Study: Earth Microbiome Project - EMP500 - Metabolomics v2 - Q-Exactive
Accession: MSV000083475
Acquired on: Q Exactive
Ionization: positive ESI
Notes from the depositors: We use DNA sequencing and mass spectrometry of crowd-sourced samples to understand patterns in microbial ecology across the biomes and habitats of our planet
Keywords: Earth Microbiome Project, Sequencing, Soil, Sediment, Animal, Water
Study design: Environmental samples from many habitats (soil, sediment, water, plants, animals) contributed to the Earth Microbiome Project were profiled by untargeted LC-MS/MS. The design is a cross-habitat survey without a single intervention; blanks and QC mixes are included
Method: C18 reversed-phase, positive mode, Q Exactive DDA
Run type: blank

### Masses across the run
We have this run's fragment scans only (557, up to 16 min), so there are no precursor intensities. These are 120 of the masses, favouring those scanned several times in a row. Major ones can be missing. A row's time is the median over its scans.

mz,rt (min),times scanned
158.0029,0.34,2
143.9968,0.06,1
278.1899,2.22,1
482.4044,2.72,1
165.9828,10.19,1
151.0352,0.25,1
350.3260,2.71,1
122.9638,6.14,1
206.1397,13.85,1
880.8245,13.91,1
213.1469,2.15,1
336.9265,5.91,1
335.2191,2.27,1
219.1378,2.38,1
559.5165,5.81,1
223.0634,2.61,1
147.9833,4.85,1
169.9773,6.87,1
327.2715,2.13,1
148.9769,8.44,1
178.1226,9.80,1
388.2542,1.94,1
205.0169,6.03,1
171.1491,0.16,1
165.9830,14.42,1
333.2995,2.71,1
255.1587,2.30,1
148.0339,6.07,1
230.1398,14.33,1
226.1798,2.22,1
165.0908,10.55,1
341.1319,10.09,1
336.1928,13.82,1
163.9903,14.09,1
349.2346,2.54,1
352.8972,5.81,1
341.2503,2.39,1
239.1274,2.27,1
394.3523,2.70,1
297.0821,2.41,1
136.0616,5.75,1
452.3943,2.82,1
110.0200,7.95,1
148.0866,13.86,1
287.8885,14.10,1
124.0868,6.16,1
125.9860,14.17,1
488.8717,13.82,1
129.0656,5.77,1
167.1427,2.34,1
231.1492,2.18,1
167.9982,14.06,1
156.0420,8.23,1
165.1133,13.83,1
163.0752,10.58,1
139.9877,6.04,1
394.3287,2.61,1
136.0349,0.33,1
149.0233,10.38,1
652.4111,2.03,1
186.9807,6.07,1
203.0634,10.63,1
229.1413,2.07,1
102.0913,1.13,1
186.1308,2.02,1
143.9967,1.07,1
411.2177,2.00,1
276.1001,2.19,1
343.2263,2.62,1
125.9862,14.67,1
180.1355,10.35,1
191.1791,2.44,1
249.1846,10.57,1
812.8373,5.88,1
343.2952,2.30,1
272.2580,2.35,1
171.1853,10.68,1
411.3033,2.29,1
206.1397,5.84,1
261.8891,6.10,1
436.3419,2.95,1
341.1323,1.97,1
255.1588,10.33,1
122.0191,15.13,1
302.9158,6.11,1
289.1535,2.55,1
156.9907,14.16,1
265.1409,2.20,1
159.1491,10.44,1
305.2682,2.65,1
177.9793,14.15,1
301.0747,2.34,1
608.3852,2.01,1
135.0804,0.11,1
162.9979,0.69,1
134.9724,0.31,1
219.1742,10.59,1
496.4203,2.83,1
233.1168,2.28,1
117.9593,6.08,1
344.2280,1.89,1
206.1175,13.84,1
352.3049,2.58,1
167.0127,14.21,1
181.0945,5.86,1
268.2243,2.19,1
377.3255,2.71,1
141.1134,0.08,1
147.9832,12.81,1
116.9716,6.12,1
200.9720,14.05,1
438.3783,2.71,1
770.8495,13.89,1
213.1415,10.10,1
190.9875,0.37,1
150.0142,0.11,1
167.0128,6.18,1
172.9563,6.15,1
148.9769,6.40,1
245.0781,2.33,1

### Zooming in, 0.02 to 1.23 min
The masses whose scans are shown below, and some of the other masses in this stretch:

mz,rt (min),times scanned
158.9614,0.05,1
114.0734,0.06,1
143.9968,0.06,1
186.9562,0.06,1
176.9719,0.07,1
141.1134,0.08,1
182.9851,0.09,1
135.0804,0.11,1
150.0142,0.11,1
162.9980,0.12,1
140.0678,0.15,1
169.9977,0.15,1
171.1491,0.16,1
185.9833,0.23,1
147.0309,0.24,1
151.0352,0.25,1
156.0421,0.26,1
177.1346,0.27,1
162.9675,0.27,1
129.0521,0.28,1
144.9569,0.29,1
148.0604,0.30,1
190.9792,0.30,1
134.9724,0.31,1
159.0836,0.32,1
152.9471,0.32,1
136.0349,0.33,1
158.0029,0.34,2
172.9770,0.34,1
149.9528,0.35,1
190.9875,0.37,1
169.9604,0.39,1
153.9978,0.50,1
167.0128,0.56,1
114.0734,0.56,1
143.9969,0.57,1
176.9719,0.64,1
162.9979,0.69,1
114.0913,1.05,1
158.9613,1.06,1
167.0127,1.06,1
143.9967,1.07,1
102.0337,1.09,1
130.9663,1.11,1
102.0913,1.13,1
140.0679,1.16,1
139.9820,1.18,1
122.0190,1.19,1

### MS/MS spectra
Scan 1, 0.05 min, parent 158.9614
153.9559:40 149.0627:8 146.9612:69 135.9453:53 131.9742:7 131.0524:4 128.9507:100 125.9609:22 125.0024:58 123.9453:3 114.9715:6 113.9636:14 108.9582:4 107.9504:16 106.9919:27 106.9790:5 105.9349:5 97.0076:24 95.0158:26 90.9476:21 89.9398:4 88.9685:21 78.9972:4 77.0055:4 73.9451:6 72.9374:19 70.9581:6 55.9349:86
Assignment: Likely salt cluster ion. Confidence 0.80.

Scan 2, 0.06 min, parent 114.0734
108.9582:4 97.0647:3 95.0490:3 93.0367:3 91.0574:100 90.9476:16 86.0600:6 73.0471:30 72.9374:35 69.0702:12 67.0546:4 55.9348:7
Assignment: Unknown.

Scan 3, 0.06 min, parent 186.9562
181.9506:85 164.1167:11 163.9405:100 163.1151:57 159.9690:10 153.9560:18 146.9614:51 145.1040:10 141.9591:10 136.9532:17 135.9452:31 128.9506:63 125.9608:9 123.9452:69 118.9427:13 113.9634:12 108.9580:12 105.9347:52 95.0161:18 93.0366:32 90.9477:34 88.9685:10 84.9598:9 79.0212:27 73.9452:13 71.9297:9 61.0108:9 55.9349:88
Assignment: Likely inorganic or metal-containing ion. Confidence 0.80.

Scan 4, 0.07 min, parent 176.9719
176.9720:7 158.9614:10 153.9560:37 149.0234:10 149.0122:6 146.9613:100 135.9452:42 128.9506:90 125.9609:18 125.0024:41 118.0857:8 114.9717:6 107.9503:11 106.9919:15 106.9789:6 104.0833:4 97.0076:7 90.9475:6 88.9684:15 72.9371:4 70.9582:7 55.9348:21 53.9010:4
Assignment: Likely inorganic or metal-containing ion. Confidence 0.80.

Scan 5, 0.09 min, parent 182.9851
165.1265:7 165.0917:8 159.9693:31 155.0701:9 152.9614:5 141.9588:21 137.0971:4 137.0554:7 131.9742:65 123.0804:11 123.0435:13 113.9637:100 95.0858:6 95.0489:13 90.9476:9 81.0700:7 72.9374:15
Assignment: Likely inorganic or metal-containing ion. This scan alone may not settle the call. Confidence 0.78.

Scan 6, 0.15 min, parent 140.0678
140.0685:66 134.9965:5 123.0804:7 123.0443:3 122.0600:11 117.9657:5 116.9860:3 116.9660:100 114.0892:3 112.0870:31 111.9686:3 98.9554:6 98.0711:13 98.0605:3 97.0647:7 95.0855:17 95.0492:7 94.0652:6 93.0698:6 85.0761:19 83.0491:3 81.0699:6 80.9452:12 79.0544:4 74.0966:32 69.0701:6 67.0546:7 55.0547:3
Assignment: Ion formula probably C5H11NNaO2+. The call may need more than this one scan. Some main peaks are unassigned, so the spectrum may be mixed.

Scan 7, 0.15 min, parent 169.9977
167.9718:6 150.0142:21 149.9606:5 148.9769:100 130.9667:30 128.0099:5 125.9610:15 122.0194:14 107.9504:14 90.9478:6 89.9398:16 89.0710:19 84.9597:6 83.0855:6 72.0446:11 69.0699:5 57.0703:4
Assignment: Likely inorganic or metal-containing ion. Confidence 0.80.

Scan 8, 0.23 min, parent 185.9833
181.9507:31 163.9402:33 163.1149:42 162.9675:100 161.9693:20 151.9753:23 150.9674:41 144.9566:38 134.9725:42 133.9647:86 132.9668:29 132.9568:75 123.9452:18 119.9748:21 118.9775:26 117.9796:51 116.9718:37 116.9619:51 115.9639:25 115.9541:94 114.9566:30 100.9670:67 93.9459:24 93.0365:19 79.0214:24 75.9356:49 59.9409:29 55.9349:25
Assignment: Likely inorganic or metal-containing ion. Confidence 0.80.

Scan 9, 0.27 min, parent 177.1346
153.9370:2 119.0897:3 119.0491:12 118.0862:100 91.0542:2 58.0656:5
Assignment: C6H17N4O2+; most likely C6H16N4O2 as [M+H]+. No structure assigned. Confidence 0.82.
Fragment ions:
- 58.0656 C3H8N+
- 118.0862 C5H12NO2+
Structure candidates for C6H16N4O2 [M+H]+, most likely first:
- NC(N)=NCCNCC(O)CO (in silico): 0.15
- 2-[(4S)-4-amino-5,5-dihydroxypentyl]guanidine, NC(N)=NCCCC(N)C(O)O: 0.06
- something else: 0.79

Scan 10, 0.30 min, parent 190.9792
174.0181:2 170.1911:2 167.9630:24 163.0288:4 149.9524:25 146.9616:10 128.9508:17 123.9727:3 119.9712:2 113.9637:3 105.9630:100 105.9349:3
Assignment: Likely inorganic or metal-containing ion. Confidence 0.80.

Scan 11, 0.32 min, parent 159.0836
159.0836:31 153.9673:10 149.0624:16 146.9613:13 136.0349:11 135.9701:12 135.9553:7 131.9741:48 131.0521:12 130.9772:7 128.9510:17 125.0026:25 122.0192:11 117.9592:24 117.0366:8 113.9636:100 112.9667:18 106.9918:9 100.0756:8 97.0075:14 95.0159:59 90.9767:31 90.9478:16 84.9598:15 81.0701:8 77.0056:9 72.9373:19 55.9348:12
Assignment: Ion formula probably C8H15OS+. The call may need more than this one scan. Some main peaks are unassigned, so the spectrum may be mixed.

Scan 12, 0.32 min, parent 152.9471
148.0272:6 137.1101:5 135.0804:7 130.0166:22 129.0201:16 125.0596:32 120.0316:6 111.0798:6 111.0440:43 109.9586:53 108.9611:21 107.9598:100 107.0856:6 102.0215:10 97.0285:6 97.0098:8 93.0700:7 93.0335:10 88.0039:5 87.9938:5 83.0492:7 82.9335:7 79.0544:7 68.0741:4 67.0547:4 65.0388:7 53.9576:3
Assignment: Unknown.

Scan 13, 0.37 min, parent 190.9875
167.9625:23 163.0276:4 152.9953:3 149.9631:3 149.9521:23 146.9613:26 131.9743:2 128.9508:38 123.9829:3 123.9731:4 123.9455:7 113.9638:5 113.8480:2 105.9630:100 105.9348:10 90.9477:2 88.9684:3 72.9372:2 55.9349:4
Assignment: Likely inorganic or metal-containing ion. Confidence 0.80.

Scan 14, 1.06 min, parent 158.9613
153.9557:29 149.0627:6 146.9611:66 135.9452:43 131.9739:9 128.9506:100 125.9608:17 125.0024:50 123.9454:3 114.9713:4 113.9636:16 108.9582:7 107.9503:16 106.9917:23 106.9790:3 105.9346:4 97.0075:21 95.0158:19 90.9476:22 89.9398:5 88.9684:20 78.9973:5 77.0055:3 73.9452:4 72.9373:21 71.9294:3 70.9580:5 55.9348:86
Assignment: Likely inorganic or metal-containing ion. Confidence 0.80.

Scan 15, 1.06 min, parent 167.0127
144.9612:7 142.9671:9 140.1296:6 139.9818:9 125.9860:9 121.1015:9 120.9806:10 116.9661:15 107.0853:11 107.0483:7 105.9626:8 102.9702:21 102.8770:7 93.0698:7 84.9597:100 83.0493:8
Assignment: Likely inorganic or metal-containing ion. Confidence 0.65.

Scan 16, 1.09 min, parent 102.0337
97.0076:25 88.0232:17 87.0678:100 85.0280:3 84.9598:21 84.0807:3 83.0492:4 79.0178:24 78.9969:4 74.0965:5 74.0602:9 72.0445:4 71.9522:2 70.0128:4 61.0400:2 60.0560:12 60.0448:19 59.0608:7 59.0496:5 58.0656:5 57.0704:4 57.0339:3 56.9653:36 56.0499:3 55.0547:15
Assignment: Not annotated.

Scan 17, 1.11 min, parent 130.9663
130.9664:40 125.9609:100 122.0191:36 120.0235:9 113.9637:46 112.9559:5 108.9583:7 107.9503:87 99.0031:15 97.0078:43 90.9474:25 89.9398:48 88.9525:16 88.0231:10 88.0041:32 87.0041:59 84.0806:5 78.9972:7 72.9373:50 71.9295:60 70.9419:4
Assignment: Likely iron adduct ion: FeC2H5NO2+. Confidence 0.97.

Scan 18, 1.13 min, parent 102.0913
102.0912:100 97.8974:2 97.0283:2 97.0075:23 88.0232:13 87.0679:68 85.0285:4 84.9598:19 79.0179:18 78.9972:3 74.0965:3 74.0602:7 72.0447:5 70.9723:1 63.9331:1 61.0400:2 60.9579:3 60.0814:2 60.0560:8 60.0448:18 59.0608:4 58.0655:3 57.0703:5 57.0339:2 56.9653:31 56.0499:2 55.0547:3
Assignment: The ion is C5H12NO+.

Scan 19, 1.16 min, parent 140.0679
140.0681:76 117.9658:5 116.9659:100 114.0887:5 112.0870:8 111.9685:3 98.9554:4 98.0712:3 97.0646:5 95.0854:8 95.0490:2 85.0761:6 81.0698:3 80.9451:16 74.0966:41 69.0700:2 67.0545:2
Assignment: Ion formula probably C5H11NNaO2+. The call may need more than this one scan. Some main peaks are unassigned, so the spectrum may be mixed.

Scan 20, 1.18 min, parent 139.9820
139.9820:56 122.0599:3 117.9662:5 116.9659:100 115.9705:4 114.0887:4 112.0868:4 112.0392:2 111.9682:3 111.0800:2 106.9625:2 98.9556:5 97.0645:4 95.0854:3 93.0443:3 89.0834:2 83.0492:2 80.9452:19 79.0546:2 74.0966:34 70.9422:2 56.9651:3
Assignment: Likely inorganic or metal-containing ion. This scan alone may not settle the call. Confidence 0.78.

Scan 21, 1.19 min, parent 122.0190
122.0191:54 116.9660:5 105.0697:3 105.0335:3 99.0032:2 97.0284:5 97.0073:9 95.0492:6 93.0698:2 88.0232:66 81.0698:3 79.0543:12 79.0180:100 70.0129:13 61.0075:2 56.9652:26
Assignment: Not annotated.

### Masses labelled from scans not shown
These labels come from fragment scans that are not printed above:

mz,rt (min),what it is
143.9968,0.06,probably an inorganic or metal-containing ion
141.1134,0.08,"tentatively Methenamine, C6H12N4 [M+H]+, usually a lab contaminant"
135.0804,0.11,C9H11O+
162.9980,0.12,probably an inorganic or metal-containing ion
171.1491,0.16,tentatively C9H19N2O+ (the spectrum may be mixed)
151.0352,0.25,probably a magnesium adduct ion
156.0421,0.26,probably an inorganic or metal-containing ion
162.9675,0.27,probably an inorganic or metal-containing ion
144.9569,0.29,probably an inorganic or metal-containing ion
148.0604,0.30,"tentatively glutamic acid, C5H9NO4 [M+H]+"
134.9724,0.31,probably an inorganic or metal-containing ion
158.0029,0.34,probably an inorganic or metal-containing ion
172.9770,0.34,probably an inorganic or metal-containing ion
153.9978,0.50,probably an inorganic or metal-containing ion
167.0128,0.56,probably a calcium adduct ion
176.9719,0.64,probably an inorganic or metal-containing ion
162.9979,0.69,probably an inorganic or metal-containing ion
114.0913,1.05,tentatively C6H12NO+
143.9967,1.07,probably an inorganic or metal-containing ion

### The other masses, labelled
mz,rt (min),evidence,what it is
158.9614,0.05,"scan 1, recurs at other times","probably a salt cluster ion (perhaps background, or a peak's tail)"
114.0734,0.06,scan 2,unassigned
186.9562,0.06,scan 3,probably an inorganic or metal-containing ion
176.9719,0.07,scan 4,probably an inorganic or metal-containing ion
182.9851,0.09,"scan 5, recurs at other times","probably an inorganic or metal-containing ion (perhaps background, or a peak's tail)"
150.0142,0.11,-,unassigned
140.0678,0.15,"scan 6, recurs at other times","tentatively C5H11NNaO2+ (the spectrum may be mixed) (perhaps background, or a peak's tail)"
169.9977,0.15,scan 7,probably an inorganic or metal-containing ion
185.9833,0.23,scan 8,probably an inorganic or metal-containing ion
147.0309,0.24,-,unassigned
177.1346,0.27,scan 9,probably C6H16N4O2 [M+H]+
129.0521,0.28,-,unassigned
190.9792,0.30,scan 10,probably an inorganic or metal-containing ion
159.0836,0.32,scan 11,tentatively C8H15OS+ (the spectrum may be mixed)
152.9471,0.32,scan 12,unassigned
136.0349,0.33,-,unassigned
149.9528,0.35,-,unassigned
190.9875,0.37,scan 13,probably an inorganic or metal-containing ion
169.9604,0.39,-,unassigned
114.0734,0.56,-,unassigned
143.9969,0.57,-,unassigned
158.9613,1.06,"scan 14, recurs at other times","probably an inorganic or metal-containing ion (perhaps background, or a peak's tail)"
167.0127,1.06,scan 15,probably an inorganic or metal-containing ion
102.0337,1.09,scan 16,unassigned
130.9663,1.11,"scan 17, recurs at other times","probably an iron adduct ion (perhaps background, or a peak's tail)"
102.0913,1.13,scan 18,probably C5H12NO+
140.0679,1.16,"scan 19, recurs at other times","tentatively C5H11NNaO2+ (the spectrum may be mixed) (perhaps background, or a peak's tail)"
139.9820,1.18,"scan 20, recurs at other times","probably an inorganic or metal-containing ion (perhaps background, or a peak's tail)"
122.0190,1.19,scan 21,unassigned